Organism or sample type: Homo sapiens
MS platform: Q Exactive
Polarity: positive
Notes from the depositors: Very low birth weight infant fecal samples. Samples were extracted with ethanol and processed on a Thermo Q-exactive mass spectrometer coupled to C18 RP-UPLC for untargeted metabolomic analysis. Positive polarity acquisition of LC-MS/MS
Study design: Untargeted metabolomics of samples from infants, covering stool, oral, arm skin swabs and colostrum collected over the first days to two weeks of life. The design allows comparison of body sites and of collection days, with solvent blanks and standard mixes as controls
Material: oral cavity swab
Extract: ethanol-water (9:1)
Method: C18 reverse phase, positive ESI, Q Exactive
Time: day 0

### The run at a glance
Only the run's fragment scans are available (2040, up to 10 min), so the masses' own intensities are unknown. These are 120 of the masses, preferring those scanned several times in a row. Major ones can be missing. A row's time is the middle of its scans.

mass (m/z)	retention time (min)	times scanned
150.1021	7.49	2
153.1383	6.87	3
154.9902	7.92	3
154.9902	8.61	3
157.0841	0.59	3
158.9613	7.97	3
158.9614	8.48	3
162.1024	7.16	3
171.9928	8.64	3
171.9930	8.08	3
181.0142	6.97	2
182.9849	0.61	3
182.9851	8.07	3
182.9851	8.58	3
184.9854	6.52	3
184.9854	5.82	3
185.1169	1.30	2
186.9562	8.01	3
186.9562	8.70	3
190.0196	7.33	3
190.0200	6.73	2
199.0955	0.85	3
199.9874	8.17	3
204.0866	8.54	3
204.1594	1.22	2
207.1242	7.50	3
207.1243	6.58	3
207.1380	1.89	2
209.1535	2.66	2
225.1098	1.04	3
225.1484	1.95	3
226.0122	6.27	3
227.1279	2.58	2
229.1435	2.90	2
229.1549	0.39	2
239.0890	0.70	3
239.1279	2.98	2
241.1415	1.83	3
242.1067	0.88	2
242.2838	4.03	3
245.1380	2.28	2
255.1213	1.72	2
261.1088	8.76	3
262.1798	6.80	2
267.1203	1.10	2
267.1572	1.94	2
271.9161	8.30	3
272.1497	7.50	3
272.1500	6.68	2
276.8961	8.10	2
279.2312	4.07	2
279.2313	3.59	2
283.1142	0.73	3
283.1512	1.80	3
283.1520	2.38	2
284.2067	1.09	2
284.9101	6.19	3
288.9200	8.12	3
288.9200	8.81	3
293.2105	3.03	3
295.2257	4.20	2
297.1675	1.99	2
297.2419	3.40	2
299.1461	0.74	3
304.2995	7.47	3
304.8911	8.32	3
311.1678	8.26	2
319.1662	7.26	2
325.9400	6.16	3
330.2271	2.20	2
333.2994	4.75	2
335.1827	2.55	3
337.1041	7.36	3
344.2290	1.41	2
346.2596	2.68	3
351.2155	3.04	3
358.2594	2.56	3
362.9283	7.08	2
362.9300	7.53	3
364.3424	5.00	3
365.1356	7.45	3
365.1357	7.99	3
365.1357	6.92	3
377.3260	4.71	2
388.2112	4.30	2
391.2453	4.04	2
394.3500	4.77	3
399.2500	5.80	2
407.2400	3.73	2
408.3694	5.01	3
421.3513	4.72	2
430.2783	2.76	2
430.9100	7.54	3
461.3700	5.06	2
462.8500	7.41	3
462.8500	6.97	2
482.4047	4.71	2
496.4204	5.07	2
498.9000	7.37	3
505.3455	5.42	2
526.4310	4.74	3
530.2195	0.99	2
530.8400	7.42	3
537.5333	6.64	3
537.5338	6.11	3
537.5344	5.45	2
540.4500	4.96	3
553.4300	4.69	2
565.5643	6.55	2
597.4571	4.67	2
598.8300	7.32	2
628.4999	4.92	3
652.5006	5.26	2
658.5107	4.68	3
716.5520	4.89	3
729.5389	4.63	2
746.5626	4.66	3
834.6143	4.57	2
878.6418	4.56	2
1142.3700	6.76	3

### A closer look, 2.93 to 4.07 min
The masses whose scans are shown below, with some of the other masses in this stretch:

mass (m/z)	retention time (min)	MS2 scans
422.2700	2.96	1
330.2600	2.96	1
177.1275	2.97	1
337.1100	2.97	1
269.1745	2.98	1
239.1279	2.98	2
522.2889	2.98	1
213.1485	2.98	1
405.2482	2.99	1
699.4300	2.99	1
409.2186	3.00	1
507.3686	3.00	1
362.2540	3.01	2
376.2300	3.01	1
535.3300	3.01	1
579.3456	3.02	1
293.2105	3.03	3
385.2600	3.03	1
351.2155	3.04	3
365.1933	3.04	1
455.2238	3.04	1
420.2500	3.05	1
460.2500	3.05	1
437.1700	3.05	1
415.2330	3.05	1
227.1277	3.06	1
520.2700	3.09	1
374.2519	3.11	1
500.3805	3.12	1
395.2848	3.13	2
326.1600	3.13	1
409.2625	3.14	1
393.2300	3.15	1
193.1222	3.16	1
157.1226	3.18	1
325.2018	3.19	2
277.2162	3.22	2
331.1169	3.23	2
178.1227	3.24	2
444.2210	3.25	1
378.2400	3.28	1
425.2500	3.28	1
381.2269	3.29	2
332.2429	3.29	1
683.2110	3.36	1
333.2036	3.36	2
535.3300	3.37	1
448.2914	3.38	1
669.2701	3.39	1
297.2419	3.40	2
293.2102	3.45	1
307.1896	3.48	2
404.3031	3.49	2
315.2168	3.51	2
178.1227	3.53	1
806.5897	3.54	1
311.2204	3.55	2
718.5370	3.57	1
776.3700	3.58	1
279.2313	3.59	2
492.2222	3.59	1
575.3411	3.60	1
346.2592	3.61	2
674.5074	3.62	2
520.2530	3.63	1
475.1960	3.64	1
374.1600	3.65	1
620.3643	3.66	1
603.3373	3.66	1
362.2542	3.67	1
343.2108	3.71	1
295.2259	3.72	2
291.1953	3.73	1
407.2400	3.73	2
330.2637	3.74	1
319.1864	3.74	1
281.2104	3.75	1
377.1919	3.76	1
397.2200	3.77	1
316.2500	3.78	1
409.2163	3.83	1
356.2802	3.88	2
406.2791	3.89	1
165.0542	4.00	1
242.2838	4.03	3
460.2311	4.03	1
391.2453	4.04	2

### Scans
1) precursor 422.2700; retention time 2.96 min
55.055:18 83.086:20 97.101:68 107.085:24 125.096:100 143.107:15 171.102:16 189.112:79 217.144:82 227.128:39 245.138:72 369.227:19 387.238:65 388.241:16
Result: Small ions: 107.085 C8H11+, 97.101 C7H13+, 83.086 C6H11+, 55.055 C4H7+.

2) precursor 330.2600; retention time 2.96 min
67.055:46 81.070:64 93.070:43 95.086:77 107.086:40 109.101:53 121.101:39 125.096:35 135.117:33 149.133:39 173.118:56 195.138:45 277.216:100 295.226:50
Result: Small ions: 121.101 C9H13+, 109.101 C8H13+, 107.086 C8H11+, 95.086 C7H11+, 93.070 C7H9+, 81.070 C6H9+, 67.055 C5H7+.

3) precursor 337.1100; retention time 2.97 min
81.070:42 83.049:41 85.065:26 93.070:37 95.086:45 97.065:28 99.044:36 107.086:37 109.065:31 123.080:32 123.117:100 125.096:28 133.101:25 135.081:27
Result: Small ions: 135.081 C9H11O+, 133.101 C10H13+, 125.096 C8H13O+, 123.117 C9H15+, 107.086 C8H11+, 95.086 C7H11+, 93.070 C7H9+, 81.070 C6H9+. Candidate ion formulas, none certain: C17H21O5S+, score 0.49; C11H22NaO10+, score 0.08.

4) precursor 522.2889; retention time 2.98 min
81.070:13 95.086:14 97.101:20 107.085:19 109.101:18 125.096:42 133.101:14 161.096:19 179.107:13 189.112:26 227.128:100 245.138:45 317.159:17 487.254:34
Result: Tentative composition C24H44NO11+.
Peaks:
  487.254: C24H39O10+ loss of H2O + NH3
  317.159: C15H25O7+
  245.138: C12H21O5+
  227.128: C12H19O4+
  189.112: C9H17O4+
  179.107: C11H15O2+
  161.096: C11H13O+
  133.101: C10H13+
  125.096: C8H13O+
  109.101: C8H13+
  107.085: C8H11+
  97.101: C7H13+
  95.086: C7H11+
  81.070: C6H9+

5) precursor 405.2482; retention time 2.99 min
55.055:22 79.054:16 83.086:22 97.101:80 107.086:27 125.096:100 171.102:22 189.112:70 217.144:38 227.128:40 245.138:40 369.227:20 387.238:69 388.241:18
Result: Tentative composition C20H37O8+.
Peaks:
  387.238: C20H35O7+ loss of H2O
  369.227: C20H33O6+ loss of 2 H2O
  245.138: C12H21O5+ loss of C8H16O3
  227.128: C12H19O4+ loss of C8H18O4
  217.144: C11H21O4+ loss of C9H16O4
  189.112: C9H17O4+
  171.102: C9H15O3+
  125.096: C8H13O+
  107.086: C8H11+
  97.101: C7H13+
  83.086: C6H11+
  79.054: C6H7+
  55.055: C4H7+

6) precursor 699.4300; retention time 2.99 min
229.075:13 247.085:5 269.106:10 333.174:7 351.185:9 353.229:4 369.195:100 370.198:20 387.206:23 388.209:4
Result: Tentative composition C37H63O12+. This scan alone may not settle the call. Some main peaks are unassigned, so the spectrum may be mixed.

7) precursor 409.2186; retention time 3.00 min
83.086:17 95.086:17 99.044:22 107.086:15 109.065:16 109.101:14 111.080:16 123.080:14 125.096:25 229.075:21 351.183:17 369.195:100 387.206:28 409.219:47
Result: Ion formula C20H34NaO7+; adduct and structure open. Another ion of the same compound would help confirm this.
Peaks:
  409.219: C20H34NaO7+ (precursor)
  125.096: C8H13O+
  123.080: C8H11O+
  111.080: C7H11O+
  109.101: C8H13+
  109.065: C7H9O+
  107.086: C8H11+
  99.044: C5H7O2+
  95.086: C7H11+
  83.086: C6H11+

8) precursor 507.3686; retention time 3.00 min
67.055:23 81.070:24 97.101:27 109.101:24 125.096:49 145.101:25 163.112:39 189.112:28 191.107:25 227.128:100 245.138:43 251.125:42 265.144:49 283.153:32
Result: Likely formula C30H50O6 ([M+H]+, ion C30H51O6+). This scan alone may not settle the call.
Peaks:
  283.153: C15H23O5+
  265.144: C15H21O4+
  245.138: C12H21O5+
  227.128: C12H19O4+
  191.107: C12H15O2+
  189.112: C9H17O4+
  163.112: C11H15O+
  145.101: C11H13+
  125.096: C8H13O+
  109.101: C8H13+
  97.101: C7H13+
  81.070: C6H9+
  67.055: C5H7+

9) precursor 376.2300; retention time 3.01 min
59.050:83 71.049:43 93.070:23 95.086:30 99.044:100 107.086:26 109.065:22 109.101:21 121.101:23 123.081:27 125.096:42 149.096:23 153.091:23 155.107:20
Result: Likely formula C18H30O7 ([M+NH4]+, ion C18H34NO7+). This scan alone may not settle the call.
Peaks:
  155.107: C9H15O2+
  153.091: C9H13O2+
  149.096: C10H13O+
  125.096: C8H13O+
  123.081: C8H11O+
  121.101: C9H13+
  109.101: C8H13+
  109.065: C7H9O+
  107.086: C8H11+
  99.044: C5H7O2+
  95.086: C7H11+
  93.070: C7H9+
  71.049: C4H7O+
  59.050: C3H7O+

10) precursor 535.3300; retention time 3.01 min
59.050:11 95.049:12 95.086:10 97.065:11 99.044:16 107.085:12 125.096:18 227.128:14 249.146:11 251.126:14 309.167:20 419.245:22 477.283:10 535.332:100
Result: Small ions: 107.085 C8H11+, 97.065 C6H9O+, 95.086 C7H11+, 59.050 C3H7O+.

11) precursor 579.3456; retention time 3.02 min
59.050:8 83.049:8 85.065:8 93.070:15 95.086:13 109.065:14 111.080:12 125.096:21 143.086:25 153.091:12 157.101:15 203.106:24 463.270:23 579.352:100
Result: Small ions: 157.101 C12H13+, 143.086 C11H11+, 95.086 C7H11+, 93.070 C7H9+, 59.050 C3H7O+. Candidate ion formulas, none certain: C32H52O7P+, score 0.20.

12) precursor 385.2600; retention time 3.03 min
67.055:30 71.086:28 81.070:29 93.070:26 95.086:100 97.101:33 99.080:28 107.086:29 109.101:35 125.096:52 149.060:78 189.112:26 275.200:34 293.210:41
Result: Tentative composition C21H37O6+.
Peaks:
  293.210: C18H29O3+ loss of C3H8O3
  275.200: C18H27O2+
  189.112: C9H17O4+ loss of C12H20O2
  149.060: C9H9O2+
  125.096: C8H13O+
  109.101: C8H13+
  107.086: C8H11+
  99.080: C6H11O+
  97.101: C7H13+
  95.086: C7H11+
  93.070: C7H9+
  81.070: C6H9+
  71.086: C5H11+
  67.055: C5H7+

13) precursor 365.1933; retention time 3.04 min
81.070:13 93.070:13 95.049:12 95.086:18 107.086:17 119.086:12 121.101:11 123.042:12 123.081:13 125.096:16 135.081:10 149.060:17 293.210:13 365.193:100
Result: Likely formula C18H30O6 ([M+Na]+, ion C18H30NaO6+).
Peaks:
  365.193: C18H30NaO6+ (precursor)
  149.060: C9H9O2+
  135.081: C9H11O+
  125.096: C8H13O+
  123.081: C8H11O+
  123.042: C5H8NaO2+
  121.101: C9H13+
  119.086: C9H11+
  107.086: C8H11+
  95.086: C7H11+
  95.049: C6H7O+
  93.070: C7H9+
  81.070: C6H9+

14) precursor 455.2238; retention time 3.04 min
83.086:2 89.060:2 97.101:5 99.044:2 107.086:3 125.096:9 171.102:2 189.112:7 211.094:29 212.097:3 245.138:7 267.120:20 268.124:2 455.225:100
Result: Tentative composition C21H36NaO9+.
Peaks:
  455.225: C21H36NaO9+ (precursor)
  267.120: C12H20NaO5+ loss of C9H16O4
  245.138: C12H21O5+
  211.094: C9H16NaO4+
  189.112: C9H17O4+
  171.102: C9H15O3+
  125.096: C8H13O+
  107.086: C8H11+
  99.044: C5H7O2+
  97.101: C7H13+
  89.060: C4H9O2+
  83.086: C6H11+

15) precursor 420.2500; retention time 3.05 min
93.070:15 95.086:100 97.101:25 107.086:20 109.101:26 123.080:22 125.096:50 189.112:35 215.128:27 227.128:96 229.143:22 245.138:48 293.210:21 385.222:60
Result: Small ions: 109.101 C8H13+, 107.086 C8H11+, 97.101 C7H13+, 95.086 C7H11+, 93.070 C7H9+.

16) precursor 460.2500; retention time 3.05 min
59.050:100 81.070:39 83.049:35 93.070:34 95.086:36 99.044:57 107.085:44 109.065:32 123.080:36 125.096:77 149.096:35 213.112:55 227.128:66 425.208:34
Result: Tentative composition C22H38NO9+.
Peaks:
  227.128: C12H19O4+
  213.112: C11H17O4+
  149.096: C10H13O+
  125.096: C8H13O+
  123.080: C8H11O+
  109.065: C7H9O+
  107.085: C8H11+
  99.044: C5H7O2+
  95.086: C7H11+
  93.070: C7H9+
  83.049: C5H7O+
  81.070: C6H9+
  59.050: C3H7O+

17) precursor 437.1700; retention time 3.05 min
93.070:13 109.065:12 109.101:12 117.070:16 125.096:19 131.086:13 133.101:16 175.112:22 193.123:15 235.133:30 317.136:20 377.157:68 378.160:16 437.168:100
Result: Small ions: 133.101 C10H13+, 131.086 C10H11+, 117.070 C9H9+, 109.101 C8H13+, 93.070 C7H9+.

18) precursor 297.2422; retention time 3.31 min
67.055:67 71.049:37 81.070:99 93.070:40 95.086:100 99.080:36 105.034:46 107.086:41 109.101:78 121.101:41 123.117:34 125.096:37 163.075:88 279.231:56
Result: Ion formula C18H33O3+; adduct and structure open.
Peaks:
  279.231: C18H31O2+ loss of H2O
  125.096: C8H13O+ loss of C10H20O2
  123.117: C9H15+ loss of C9H18O3
  121.101: C9H13+ loss of C9H20O3
  109.101: C8H13+ loss of C10H20O3
  107.086: C8H11+ loss of C10H22O3
  105.034: C7H5O+
  99.080: C6H11O+ loss of C12H22O2
  95.086: C7H11+
  93.070: C7H9+
  81.070: C6H9+
  71.049: C4H7O+
  67.055: C5H7+

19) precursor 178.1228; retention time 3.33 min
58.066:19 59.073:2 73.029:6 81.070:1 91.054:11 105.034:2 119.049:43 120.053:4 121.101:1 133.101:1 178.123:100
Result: Ion formula C11H16NO+; adduct and structure open.
Peaks:
  178.123: C11H16NO+ (precursor)
  119.049: C8H7O+ loss of C3H9N
  91.054: C7H7+ loss of C4H9NO
  58.066: C3H8N+ loss of C8H8O
Possible structures for C11H16NO [M]+ (probability):
  0.16 (2-formylphenyl)methyl-trimethylazanium, C[N+](C)(C)Cc1ccccc1C=O
  0.09 trimethyl(phenacyl)azanium, C[N+](C)(C)CC(=O)c1ccccc1
  0.06 (3-formylphenyl)methyl-trimethylazanium, C[N+](C)(C)Cc1cccc(C=O)c1
  0.69 something else

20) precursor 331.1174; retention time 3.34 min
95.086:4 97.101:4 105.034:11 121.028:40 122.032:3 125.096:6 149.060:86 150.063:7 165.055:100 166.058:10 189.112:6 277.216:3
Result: Likely formula C18H18O6 ([M+H]+, ion C18H19O6+). Class: Benzene and substituted derivatives.
Peaks:
  165.055: C9H9O3+ loss of C9H10O3
  149.060: C9H9O2+ loss of C9H10O4
  125.096: C8H13O+
  121.028: C7H5O2+
  105.034: C7H5O+
Possible structures for C18H18O6 [M+H]+ (probability):
  0.15 O=C(OCCOCCOC(=O)c1ccc(O)cc1)c1ccccc1 (in silico)
  0.03 O=C(OCCOCCOC(=O)c1ccccc1O)c1ccccc1 (in silico)
  0.82 something else

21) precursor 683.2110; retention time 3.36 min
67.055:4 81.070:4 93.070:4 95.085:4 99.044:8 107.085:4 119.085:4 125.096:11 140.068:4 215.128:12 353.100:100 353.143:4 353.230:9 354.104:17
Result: Likely formula C18H18O6 ([2M+Na]+, ion C36H36NaO12+). Class: Benzene and substituted derivatives. Another ion of the same compound would help confirm this.
Peaks:
  215.128: C11H19O4+
  125.096: C8H13O+
  107.085: C8H11+
  99.044: C5H7O2+
  81.070: C6H9+
  67.055: C5H7+

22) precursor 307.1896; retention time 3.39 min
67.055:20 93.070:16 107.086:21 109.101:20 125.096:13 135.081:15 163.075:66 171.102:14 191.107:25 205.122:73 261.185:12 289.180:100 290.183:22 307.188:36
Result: Ion formula C18H27O4+; adduct and structure open.
Peaks:
  307.188: C18H27O4+ (precursor)
  289.180: C18H25O3+ loss of H2O
  261.185: C17H25O2+ loss of CH2O2
  205.122: C13H17O2+ loss of C5H10O2
  191.107: C12H15O2+ loss of C6H12O2
  171.102: C9H15O3+ loss of C9H12O
  163.075: C10H11O2+ loss of C8H16O2
  135.081: C9H11O+ loss of C9H16O3
  125.096: C8H13O+ loss of C10H14O3
  109.101: C8H13+ loss of C10H14O4
  107.086: C8H11+
  93.070: C7H9+
  67.055: C5H7+

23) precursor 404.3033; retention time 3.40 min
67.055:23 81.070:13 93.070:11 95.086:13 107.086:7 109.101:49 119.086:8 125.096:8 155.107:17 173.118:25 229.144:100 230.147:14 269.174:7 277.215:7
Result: Likely formula C21H38O6 ([M+NH4]+, ion C21H42NO6+).
Peaks:
  277.215: C18H29O2+
  229.144: C12H21O4+ loss of C9H21NO2
  173.118: C9H17O3+
  155.107: C9H15O2+
  125.096: C8H13O+
  119.086: C9H11+
  109.101: C8H13+
  107.086: C8H11+
  95.086: C7H11+
  93.070: C7H9+
  81.070: C6H9+
  67.055: C5H7+

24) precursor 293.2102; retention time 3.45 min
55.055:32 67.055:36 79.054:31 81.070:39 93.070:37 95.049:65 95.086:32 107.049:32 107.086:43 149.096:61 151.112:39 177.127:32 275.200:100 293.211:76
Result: Ion formula C18H29O3+; adduct and structure open. Class: Fatty Acyls.
Peaks:
  293.211: C18H29O3+ (precursor)
  275.200: C18H27O2+ loss of H2O
  177.127: C12H17O+ loss of C6H12O2
  151.112: C10H15O+ loss of C8H14O2
  149.096: C10H13O+ loss of C8H16O2
  107.086: C8H11+ loss of C10H18O3
  107.049: C7H7O+ loss of C11H22O2
  95.086: C7H11+ loss of C11H18O3
  95.049: C6H7O+ loss of C12H22O2
  93.070: C7H9+
  81.070: C6H9+
  79.054: C6H7+
  67.055: C5H7+
  55.055: C4H7+

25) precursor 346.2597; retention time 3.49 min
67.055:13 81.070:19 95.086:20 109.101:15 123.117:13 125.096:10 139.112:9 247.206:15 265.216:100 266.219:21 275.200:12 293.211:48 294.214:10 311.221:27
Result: Likely formula C18H32O5 ([M+NH4]+, ion C18H36NO5+).
Peaks:
  311.221: C18H31O4+ loss of H2O + NH3
  293.211: C18H29O3+ loss of 2 H2O + NH3
  275.200: C18H27O2+
  265.216: C17H29O2+
  247.206: C17H27O+
  139.112: C9H15O+
  125.096: C8H13O+
  123.117: C9H15+
  109.101: C8H13+
  95.086: C7H11+
  81.070: C6H9+
  67.055: C5H7+

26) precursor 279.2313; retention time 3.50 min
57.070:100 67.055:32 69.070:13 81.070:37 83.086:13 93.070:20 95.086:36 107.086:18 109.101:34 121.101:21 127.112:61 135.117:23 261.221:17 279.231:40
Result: Ion formula C18H31O2+; adduct and structure open.
Peaks:
  279.231: C18H31O2+ (precursor)
  261.221: C18H29O+ loss of H2O
  135.117: C10H15+ loss of C8H16O2
  127.112: C8H15O+ loss of C10H16O
  121.101: C9H13+ loss of C9H18O2
  109.101: C8H13+ loss of C10H18O2
  107.086: C8H11+ loss of C10H20O2
  95.086: C7H11+ loss of C11H20O2
  93.070: C7H9+ loss of C11H22O2
  83.086: C6H11+ loss of C12H20O2
  81.070: C6H9+ loss of C12H22O2
  69.070: C5H9+
  67.055: C5H7+
  57.070: C4H9+

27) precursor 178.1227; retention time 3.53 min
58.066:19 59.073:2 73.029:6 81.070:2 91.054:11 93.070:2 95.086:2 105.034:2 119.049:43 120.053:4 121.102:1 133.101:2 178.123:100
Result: Ion formula C11H16NO+; adduct and structure open.
Peaks:
  178.123: C11H16NO+ (precursor)
  119.049: C8H7O+ loss of C3H9N
  95.086: C7H11+ loss of C4H5NO
  91.054: C7H7+ loss of C4H9NO
  81.070: C6H9+ loss of C5H7NO
  58.066: C3H8N+ loss of C8H8O
Possible structures for C11H16NO [M]+ (probability):
  0.16 (2-formylphenyl)methyl-trimethylazanium, C[N+](C)(C)Cc1ccccc1C=O
  0.09 trimethyl(phenacyl)azanium, C[N+](C)(C)CC(=O)c1ccccc1
  0.06 (3-formylphenyl)methyl-trimethylazanium, C[N+](C)(C)Cc1cccc(C=O)c1
  0.69 something else

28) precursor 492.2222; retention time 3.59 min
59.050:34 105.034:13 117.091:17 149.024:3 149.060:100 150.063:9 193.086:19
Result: Likely formula C25H30O9 ([M+NH4]+, ion C25H34NO9+). Class: Benzene and substituted derivatives.
Peaks:
  193.086: C11H13O3+
  149.060: C9H9O2+
  117.091: C6H13O2+
  105.034: C7H5O+
  59.050: C3H7O+

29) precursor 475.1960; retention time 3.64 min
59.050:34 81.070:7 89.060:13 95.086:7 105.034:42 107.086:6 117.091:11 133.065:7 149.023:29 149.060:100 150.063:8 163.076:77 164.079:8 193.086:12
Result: Appears at about the same time as scan 28, and the two masses fit one molecule, C25H30O9, as [M+NH4]+ there and [M+H]+ here. [M+H]+ of C25H30O9; a weak lead is O=C(OCCOCCOCCOCCOCCOC(=O)c1ccccc1)C(=O)c1ccccc1 or something close to it.
Peaks:
  193.086: C11H13O3+
  163.076: C10H11O2+
  149.060: C9H9O2+
  149.023: C8H5O3+
  133.065: C9H9O+
  117.091: C6H13O2+
  107.086: C8H11+
  105.034: C7H5O+
  95.086: C7H11+
  89.060: C4H9O2+
  81.070: C6H9+
  59.050: C3H7O+
Possible structures for C25H30O9 [M+H]+ (probability):
  0.16 O=C(OCCOCCOCCOCCOCCOC(=O)c1ccccc1)C(=O)c1ccccc1
  0.84 something else

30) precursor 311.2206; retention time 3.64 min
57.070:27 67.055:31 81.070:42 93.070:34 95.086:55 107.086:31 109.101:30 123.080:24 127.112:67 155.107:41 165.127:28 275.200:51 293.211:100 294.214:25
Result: Appears at about the same time as scan 25, and together they fit one molecule, C18H32O5, as [M+NH4]+ there and [M+H-H2O]+ here. The ion is then C18H31O4+.
Peaks:
  293.211: C18H29O3+ loss of H2O
  275.200: C18H27O2+ loss of 2 H2O
  165.127: C11H17O+ loss of C7H14O3
  155.107: C9H15O2+ loss of C9H16O2
  127.112: C8H15O+ loss of C10H16O3
  123.080: C8H11O+ loss of C10H20O3
  109.101: C8H13+
  107.086: C8H11+
  95.086: C7H11+
  93.070: C7H9+
  81.070: C6H9+
  67.055: C5H7+
  57.070: C4H9+

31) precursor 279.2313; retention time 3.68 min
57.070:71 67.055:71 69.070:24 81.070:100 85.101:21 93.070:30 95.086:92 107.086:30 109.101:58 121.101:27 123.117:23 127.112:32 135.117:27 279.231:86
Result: Ion formula C18H31O2+; adduct and structure open. Class: Fatty Acyls.
Peaks:
  279.231: C18H31O2+ (precursor)
  135.117: C10H15+ loss of C8H16O2
  127.112: C8H15O+ loss of C10H16O
  123.117: C9H15+ loss of C9H16O2
  121.101: C9H13+ loss of C9H18O2
  109.101: C8H13+ loss of C10H18O2
  107.086: C8H11+ loss of C10H20O2
  95.086: C7H11+ loss of C11H20O2
  93.070: C7H9+ loss of C11H22O2
  85.101: C6H13+ loss of C12H18O2
  81.070: C6H9+ loss of C12H22O2
  69.070: C5H9+
  67.055: C5H7+
  57.070: C4H9+

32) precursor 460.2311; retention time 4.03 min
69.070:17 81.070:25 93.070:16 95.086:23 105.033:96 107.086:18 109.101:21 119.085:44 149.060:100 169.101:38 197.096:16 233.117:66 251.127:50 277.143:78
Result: Likely formula C25H30O7 ([M+NH4]+, ion C25H34NO7+). Class: Benzene and substituted derivatives.
Peaks:
  277.143: C16H21O4+ loss of C9H13NO3
  251.127: C14H19O4+
  233.117: C14H17O3+
  197.096: C14H13O+
  169.101: C13H13+
  149.060: C9H9O2+
  119.085: C9H11+
  109.101: C8H13+
  107.086: C8H11+
  105.033: C7H5O+
  95.086: C7H11+
  93.070: C7H9+
  81.070: C6H9+
  69.070: C5H9+

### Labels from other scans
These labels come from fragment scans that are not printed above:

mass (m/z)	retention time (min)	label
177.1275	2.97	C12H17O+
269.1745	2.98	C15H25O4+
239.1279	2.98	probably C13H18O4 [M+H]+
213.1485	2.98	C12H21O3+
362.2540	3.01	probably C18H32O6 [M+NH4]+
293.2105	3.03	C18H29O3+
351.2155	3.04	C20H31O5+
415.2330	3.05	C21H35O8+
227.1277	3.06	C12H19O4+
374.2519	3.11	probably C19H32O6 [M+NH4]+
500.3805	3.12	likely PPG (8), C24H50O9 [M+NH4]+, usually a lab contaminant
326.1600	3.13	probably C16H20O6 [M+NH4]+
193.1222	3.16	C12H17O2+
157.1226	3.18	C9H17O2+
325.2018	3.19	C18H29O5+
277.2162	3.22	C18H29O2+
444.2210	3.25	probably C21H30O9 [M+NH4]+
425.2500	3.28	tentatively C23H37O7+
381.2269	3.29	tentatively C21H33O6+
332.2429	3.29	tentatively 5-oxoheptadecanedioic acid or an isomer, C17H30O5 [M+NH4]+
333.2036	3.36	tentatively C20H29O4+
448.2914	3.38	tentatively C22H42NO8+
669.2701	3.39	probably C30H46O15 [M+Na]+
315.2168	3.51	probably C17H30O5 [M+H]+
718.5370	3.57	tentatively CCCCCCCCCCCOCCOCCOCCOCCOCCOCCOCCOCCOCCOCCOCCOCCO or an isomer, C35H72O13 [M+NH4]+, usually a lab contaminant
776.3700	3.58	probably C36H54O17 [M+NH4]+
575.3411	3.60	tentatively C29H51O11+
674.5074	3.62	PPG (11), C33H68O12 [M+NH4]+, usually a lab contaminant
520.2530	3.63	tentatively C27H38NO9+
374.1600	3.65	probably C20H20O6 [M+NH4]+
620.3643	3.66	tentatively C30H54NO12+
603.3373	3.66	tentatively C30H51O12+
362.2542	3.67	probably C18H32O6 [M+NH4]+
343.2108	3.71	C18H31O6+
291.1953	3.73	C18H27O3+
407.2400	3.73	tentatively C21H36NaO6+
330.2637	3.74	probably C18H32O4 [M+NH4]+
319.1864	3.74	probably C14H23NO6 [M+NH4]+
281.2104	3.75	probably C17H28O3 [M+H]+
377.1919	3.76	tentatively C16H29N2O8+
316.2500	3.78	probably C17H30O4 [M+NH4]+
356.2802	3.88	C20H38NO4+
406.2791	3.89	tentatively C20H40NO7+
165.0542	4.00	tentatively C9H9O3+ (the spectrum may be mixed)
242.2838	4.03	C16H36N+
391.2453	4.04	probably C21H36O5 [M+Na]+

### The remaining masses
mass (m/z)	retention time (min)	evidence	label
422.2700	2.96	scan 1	unlabelled
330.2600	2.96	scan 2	unlabelled
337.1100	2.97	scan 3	unlabelled
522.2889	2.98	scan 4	tentatively C24H44NO11+
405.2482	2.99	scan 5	tentatively C20H37O8+
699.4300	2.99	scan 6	tentatively C37H63O12+ (the spectrum may be mixed)
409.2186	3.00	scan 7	probably C20H34NaO7+
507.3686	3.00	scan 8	probably C30H50O6 [M+H]+
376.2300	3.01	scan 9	probably C18H30O7 [M+NH4]+
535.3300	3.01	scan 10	unlabelled
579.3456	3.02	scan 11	unlabelled
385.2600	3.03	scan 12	tentatively C21H37O6+
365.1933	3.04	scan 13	probably C18H30O6 [M+Na]+
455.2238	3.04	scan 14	tentatively C21H36NaO9+
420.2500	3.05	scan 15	unlabelled
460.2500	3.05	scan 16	tentatively C22H38NO9+
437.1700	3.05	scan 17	unlabelled
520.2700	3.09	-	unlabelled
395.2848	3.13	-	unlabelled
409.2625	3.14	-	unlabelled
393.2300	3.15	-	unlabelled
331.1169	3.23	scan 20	probably C18H18O6 [M+H]+
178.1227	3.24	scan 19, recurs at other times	C11H16NO+ (perhaps background, or a peak's tail)
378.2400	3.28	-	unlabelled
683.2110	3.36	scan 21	probably C18H18O6 [2M+Na]+
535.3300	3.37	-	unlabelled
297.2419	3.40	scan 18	C18H33O3+
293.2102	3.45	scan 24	C18H29O3+
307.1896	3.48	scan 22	C18H27O4+
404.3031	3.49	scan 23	probably C21H38O6 [M+NH4]+
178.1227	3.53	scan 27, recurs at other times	C11H16NO+ (perhaps background, or a peak's tail)
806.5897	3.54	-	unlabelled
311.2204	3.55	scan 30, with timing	probably [M+H-H2O]+ of the molecule that gives 346.2592 (C18H32O5)
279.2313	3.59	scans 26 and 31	C18H31O2+
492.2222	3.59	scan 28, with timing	probably [M+NH4]+ of the molecule that gives 475.1960 (C25H30O9), usually a lab contaminant
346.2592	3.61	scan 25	probably C18H32O5 [M+NH4]+
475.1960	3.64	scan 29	tentatively O=C(OCCOCCOCCOCCOCCOC(=O)c1ccccc1)C(=O)c1ccccc1 or an isomer, C25H30O9 [M+H]+, usually a lab contaminant
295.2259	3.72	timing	probably [M+H-H2O]+ of the molecule that gives 330.2637 (C18H32O4)
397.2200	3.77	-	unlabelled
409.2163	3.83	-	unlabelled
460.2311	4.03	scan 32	probably C25H30O7 [M+NH4]+

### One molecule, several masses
- At 3.61 min, 2 masses probably come from one molecule, C18H32O5: 346.2592 [M+NH4]+ and 311.2204 [M+H-H2O]+.
- At 3.64 min, 2 masses probably come from one molecule, tentatively O=C(OCCOCCOCCOCCOCCOC(=O)c1ccccc1)C(=O)c1ccccc1 or an isomer (C25H30O9), usually a lab contaminant: 475.1960 [M+H]+ and 492.2222 [M+NH4]+.
- At 3.74 min, 2 masses probably come from one molecule, C18H32O4: 330.2637 [M+NH4]+ and 295.2259 [M+H-H2O]+.